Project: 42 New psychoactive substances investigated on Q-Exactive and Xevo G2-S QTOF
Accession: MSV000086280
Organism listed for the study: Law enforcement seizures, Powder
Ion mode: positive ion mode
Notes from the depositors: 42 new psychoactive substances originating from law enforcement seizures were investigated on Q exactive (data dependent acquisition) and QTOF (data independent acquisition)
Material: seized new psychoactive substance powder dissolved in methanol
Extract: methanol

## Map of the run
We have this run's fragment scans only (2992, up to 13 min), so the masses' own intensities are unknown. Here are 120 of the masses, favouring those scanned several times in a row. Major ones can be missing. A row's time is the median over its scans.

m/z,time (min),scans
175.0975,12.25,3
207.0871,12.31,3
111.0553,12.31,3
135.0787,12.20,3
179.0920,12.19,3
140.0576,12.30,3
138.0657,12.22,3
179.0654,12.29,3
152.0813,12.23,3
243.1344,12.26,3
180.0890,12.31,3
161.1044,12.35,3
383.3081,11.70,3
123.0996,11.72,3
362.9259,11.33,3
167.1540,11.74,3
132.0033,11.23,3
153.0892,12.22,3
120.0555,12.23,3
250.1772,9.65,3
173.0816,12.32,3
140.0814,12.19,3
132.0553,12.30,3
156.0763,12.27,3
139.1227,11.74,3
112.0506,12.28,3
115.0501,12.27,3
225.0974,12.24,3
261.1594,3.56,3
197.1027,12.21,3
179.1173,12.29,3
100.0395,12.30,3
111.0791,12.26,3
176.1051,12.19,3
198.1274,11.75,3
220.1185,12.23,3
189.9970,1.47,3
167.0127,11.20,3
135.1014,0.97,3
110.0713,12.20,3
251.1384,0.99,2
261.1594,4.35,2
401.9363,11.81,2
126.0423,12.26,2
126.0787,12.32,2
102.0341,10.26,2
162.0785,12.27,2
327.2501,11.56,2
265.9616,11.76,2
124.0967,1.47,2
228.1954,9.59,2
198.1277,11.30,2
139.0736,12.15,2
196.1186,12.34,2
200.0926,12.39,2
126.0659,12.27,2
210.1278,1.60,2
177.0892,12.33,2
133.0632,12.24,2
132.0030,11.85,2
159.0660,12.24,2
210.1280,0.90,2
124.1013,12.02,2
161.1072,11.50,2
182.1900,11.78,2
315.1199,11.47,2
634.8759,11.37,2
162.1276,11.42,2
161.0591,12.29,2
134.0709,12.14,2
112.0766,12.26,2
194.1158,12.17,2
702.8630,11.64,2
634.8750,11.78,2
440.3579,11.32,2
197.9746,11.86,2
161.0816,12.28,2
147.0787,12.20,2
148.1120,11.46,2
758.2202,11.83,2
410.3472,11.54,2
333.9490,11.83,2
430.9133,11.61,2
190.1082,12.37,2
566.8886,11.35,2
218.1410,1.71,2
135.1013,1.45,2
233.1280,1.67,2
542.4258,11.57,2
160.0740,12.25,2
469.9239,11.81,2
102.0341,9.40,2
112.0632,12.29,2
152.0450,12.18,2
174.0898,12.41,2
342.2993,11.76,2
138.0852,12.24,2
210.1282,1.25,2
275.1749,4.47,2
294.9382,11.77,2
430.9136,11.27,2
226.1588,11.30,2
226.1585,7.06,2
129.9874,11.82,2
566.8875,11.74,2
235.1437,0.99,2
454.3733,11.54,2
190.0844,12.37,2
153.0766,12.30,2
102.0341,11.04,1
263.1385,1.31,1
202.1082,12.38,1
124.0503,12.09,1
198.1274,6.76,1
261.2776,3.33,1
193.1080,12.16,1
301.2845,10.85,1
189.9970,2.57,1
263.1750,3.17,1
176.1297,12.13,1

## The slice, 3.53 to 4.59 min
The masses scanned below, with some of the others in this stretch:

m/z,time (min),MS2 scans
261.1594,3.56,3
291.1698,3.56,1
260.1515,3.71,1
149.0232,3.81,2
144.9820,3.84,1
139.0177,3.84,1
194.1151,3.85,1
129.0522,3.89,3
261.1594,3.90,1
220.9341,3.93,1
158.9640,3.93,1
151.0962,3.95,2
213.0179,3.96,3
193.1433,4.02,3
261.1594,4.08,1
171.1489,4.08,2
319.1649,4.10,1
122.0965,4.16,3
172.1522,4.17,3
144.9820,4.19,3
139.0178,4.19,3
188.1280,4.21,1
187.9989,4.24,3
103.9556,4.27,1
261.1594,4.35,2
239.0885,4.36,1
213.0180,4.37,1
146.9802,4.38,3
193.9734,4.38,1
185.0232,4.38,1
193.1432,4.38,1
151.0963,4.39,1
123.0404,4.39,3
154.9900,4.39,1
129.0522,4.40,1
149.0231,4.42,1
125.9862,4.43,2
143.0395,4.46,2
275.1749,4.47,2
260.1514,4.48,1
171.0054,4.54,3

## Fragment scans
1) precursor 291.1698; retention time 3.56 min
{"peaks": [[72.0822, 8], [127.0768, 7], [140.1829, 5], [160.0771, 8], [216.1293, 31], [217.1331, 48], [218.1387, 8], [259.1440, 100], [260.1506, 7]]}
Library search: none. No formula scored well. Precursor loses CH4O to 259.1440. Low-mass fragments fit 127.0768 C7H11O2+, 72.0822 C4H10N+.

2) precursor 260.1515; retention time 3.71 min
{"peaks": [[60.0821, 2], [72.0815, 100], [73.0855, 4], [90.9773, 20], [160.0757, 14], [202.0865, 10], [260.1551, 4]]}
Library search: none. No formula scored well. Low-mass fragments fit 72.0815 C4H10N+.

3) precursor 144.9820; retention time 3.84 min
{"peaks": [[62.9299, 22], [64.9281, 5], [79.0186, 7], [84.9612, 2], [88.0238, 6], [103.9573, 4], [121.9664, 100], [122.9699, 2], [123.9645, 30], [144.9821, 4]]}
Reads as inorganic or metal-containing ion. Confidence 0.80.

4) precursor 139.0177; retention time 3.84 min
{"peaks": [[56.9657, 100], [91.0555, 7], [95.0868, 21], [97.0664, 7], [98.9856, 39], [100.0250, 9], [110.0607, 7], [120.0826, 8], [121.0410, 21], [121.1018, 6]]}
Likely calcium adduct ion: CaC4H7N2O+. This scan alone may not settle the call. Confidence 0.90.

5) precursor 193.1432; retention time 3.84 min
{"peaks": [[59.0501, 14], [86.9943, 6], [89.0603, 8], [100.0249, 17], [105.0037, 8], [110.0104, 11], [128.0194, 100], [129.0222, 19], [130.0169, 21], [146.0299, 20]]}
Best ion formula, uncertain: C12H18NO+. What was isolated is the M+1 isotope of that ion.

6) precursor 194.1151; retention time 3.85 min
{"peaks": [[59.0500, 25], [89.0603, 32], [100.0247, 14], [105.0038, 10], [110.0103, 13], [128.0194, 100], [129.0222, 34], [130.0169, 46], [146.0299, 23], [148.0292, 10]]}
Best ion formula, uncertain: C11H16NO2+. Some main peaks are unassigned, so the spectrum may be mixed.

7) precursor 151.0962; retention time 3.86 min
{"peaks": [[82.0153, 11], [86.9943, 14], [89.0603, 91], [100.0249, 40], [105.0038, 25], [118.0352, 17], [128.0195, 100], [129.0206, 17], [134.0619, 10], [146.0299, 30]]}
Composition C6H15O4+; not identified further. Some main peaks are unassigned, so the spectrum may be mixed.

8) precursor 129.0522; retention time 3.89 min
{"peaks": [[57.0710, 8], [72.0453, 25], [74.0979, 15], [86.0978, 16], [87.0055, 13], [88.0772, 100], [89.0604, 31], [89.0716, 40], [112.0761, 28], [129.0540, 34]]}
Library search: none. No formula scored well. Precursor loses C3H6 to 87.0055. Low-mass fragments fit 89.0604 C4H9O2+, 72.0453 C3H6NO+, 57.0710 C4H9+. Possible markers: 89.0604 (polyethylene glycol unit).

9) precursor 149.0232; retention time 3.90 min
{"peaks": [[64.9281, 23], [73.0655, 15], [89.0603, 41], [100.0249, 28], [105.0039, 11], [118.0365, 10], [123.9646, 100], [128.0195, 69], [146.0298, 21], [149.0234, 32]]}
Best ion formula, uncertain: C8H5O3+. This spectrum alone may not be enough to confirm it. Some main peaks are unassigned, so the spectrum may be mixed.

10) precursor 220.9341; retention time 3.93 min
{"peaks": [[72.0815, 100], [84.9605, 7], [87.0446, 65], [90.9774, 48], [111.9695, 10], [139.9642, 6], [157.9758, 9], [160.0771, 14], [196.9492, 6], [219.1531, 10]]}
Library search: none. No formula scored well.

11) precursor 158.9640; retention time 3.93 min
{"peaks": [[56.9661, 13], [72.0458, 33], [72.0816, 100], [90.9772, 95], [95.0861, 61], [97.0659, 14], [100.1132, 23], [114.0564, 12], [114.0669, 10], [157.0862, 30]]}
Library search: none. No formula scored well.

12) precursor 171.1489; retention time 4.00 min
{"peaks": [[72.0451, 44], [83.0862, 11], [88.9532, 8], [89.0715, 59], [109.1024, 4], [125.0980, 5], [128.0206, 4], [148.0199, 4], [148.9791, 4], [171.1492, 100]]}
Ion C9H19N2O+, likely [M+H]+ of C9H18N2O; structure open. Confidence 0.90.
Chance of each structure for C9H18N2O [M+H]+: 3-Cyclohexyl-1,1-dimethylurea, CN(C)C(=O)NC1CCCCC1 (0.48); something else (0.52)
Peak formulas, by exact mass: m/z 171.1492 C9H19N2O+ (precursor); m/z 125.0980 C8H13O+ loss of CH6N2; m/z 109.1024 C8H13+ loss of CH6N2O; m/z 89.0715 C3H9N2O+ loss of C6H10; m/z 83.0862 C6H11+ loss of C3H8N2O; m/z 72.0451 C3H6NO+ loss of C6H13N

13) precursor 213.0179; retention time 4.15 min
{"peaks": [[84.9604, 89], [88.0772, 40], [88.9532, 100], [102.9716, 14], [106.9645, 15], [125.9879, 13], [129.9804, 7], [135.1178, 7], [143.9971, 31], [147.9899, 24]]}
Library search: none. No formula scored well.

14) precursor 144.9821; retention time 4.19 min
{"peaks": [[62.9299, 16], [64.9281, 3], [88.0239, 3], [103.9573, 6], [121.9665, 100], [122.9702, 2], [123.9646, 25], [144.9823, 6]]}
Reads as inorganic or metal-containing ion. Confidence 0.80.

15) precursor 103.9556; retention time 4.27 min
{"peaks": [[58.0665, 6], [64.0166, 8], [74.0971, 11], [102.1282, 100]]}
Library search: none. No formula scored well.

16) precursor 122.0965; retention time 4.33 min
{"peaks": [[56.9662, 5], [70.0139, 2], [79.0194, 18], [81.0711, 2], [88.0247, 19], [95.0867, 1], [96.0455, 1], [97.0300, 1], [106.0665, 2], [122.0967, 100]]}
Composition C8H12N+; not identified further. This scan alone may not settle the call.

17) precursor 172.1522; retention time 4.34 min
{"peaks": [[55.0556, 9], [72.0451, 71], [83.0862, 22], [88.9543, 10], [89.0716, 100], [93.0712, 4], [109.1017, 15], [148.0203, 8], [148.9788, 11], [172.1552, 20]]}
Ion C9H19N2O+, likely [M+H]+ of C9H18N2O; structure open. What was isolated is the M+1 isotope of that ion. Confidence 0.88.

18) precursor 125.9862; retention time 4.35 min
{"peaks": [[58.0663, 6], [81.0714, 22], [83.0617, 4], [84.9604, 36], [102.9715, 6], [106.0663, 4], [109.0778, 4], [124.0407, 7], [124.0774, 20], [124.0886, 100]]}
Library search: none. No formula scored well.

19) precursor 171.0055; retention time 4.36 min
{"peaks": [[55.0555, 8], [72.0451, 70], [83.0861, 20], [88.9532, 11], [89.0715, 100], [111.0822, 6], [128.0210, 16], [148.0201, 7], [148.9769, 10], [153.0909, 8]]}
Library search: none. No formula scored well.

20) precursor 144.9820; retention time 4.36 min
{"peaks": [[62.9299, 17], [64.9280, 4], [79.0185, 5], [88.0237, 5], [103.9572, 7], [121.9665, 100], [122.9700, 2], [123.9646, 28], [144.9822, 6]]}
Reads as inorganic or metal-containing ion. Confidence 0.80.

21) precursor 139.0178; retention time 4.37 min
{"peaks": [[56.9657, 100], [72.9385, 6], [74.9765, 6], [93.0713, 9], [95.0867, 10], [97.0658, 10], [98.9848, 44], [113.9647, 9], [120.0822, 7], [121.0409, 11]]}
Likely calcium adduct ion: CaC4H7N2O+. This scan alone may not settle the call. Confidence 0.90.

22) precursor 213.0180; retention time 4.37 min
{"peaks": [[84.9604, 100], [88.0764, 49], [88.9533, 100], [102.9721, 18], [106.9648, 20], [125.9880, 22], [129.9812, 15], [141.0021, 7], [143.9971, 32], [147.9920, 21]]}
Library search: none. No formula scored well.

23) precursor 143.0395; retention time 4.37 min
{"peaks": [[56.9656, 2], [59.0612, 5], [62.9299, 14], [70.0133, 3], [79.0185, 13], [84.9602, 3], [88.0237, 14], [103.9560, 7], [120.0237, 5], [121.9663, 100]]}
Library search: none. No formula scored well.

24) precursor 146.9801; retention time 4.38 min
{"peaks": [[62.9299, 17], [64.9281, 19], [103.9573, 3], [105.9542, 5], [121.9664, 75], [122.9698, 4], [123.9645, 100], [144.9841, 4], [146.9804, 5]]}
Reads as inorganic or metal-containing ion. Confidence 0.80.

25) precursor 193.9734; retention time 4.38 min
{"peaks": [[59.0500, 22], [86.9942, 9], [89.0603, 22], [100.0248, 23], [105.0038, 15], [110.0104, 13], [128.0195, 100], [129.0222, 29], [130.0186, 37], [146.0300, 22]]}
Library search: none. No formula scored well.

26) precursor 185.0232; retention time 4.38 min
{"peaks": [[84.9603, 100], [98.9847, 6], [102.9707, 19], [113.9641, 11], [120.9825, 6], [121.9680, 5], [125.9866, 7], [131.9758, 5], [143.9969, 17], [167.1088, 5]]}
Likely calcium adduct ion: CaC6H8N3Na+. Confidence 0.73.

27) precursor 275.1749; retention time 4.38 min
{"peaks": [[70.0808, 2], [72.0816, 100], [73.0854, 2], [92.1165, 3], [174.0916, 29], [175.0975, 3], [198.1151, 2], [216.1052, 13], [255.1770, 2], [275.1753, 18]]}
Ion C16H23N2O2+, likely [M+H]+ of C16H22N2O2; structure open. Confidence 0.90. Likely class: Indoles and derivatives. This scan alone may not settle the call.
Peak formulas, by exact mass: m/z 275.1753 C16H23N2O2+ (precursor); m/z 174.0916 C11H12NO+; m/z 72.0816 C4H10N+

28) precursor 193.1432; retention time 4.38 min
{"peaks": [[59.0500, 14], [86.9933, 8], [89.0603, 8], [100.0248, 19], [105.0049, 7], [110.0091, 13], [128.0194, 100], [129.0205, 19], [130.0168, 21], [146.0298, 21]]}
Best ion formula, uncertain: C12H18NO+. What was isolated is the M+1 isotope of that ion.

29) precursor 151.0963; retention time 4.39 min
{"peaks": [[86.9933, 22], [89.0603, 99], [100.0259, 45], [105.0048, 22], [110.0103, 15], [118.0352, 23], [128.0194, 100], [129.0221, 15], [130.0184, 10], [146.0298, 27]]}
Composition C6H15O4+; not identified further. Some main peaks are unassigned, so the spectrum may be mixed.

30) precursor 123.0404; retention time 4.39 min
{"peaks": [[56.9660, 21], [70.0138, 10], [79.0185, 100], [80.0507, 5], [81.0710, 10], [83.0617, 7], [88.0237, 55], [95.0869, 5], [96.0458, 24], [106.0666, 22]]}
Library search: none. No formula scored well.

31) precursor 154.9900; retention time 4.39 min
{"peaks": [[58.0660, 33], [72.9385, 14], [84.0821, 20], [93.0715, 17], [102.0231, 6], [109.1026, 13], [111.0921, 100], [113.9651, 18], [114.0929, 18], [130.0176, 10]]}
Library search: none. No formula scored well.

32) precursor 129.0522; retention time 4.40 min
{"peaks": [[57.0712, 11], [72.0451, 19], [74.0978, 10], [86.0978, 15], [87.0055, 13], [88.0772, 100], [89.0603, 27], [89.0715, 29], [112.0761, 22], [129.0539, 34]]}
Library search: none. No formula scored well. Precursor loses C3H6 to 87.0055. Low-mass fragments fit 89.0603 C4H9O2+, 72.0451 C3H6NO+, 57.0712 C4H9+. Possible markers: 89.0603 (polyethylene glycol unit).

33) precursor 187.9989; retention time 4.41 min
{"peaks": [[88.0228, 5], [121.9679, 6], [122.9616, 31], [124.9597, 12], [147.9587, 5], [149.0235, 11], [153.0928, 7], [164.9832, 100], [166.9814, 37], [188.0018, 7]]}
Reads as inorganic or metal-containing ion. Confidence 0.80.

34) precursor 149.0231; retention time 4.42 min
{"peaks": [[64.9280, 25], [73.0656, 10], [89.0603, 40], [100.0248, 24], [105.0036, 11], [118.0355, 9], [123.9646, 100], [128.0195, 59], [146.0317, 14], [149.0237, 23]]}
Best ion formula, uncertain: C8H5O3+. This spectrum alone may not be enough to confirm it. Some main peaks are unassigned, so the spectrum may be mixed.

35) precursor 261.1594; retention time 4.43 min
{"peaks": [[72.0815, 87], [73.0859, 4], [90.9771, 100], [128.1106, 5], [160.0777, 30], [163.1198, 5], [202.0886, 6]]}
Ion C15H21N2O2+, likely [M+H]+ of C15H20N2O2; structure open. Confidence 0.95. Likely class: Indoles and derivatives.
Chance of each structure for C15H20N2O2 [M+H]+: 4-AcO-MET, CCN(C)CCc1c[nH]c2cccc(OC(C)=O)c12 (0.31); something else (0.69)
Peak formulas, by exact mass: m/z 202.0886 C12H12NO2+ loss of C3H9N; m/z 160.0777 C10H10NO+; m/z 72.0815 C4H10N+

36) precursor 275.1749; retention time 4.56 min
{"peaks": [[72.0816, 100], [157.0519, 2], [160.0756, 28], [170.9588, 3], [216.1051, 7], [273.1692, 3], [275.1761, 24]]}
Ion C16H23N2O2+, likely [M+H]+ of C16H22N2O2; structure open. Confidence 0.90. Likely class: Indoles and derivatives. This scan alone may not settle the call.
Peak formulas, by exact mass: m/z 160.0756 C10H10NO+; m/z 72.0816 C4H10N+

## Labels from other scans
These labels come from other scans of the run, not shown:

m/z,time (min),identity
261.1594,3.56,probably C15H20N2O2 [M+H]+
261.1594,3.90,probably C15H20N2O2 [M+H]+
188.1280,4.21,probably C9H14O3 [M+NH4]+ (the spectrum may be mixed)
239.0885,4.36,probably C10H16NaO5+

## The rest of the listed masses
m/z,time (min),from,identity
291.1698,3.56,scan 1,not assigned
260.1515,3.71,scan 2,not assigned
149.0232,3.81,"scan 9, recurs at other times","tentatively C8H5O3+ (the spectrum may be mixed) (perhaps background, or a peak's tail)"
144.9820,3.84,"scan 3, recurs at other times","probably an inorganic or metal-containing ion (perhaps background, or a peak's tail)"
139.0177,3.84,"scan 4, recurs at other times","probably a calcium adduct ion (perhaps background, or a peak's tail)"
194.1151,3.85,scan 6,tentatively C11H16NO2+ (the spectrum may be mixed)
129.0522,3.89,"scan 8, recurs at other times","not assigned (perhaps background, or a peak's tail)"
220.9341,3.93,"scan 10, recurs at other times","not assigned (perhaps background, or a peak's tail)"
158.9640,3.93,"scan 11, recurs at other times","not assigned (perhaps background, or a peak's tail)"
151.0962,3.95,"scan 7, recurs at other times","probably C6H15O4+ (the spectrum may be mixed) (perhaps background, or a peak's tail)"
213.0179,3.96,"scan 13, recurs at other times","not assigned (perhaps background, or a peak's tail)"
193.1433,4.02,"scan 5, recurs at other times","perhaps an isotope peak of C12H18NO+ (perhaps background, or a peak's tail)"
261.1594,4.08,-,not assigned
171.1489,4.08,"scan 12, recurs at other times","probably C9H18N2O [M+H]+ (perhaps background, or a peak's tail)"
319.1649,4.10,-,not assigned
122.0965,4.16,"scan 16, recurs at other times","probably C8H12N+ (perhaps background, or a peak's tail)"
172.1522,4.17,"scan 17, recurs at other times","perhaps an isotope peak of C9H19N2O+ (perhaps background, or a peak's tail)"
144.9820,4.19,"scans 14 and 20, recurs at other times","probably an inorganic or metal-containing ion (perhaps background, or a peak's tail)"
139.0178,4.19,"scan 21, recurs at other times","probably a calcium adduct ion (perhaps background, or a peak's tail)"
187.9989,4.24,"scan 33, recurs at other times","probably an inorganic or metal-containing ion (perhaps background, or a peak's tail)"
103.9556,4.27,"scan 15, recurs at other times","not assigned (perhaps background, or a peak's tail)"
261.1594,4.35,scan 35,probably C15H20N2O2 [M+H]+
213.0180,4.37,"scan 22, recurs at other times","not assigned (perhaps background, or a peak's tail)"
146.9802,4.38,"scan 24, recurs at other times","probably an inorganic or metal-containing ion (perhaps background, or a peak's tail)"
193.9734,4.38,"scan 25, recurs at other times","not assigned (perhaps background, or a peak's tail)"
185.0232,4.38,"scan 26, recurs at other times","probably a calcium adduct ion (perhaps background, or a peak's tail)"
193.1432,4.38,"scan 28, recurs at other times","perhaps an isotope peak of C12H18NO+ (perhaps background, or a peak's tail)"
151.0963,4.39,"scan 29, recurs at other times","probably C6H15O4+ (the spectrum may be mixed) (perhaps background, or a peak's tail)"
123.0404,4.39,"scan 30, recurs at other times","not assigned (perhaps background, or a peak's tail)"
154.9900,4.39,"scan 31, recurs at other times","not assigned (perhaps background, or a peak's tail)"
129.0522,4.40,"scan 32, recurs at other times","not assigned (perhaps background, or a peak's tail)"
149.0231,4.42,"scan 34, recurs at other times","tentatively C8H5O3+ (the spectrum may be mixed) (perhaps background, or a peak's tail)"
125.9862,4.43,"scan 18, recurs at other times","not assigned (perhaps background, or a peak's tail)"
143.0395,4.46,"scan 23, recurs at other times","not assigned (perhaps background, or a peak's tail)"
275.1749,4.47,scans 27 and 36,probably C16H22N2O2 [M+H]+
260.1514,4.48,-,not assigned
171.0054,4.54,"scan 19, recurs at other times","not assigned (perhaps background, or a peak's tail)"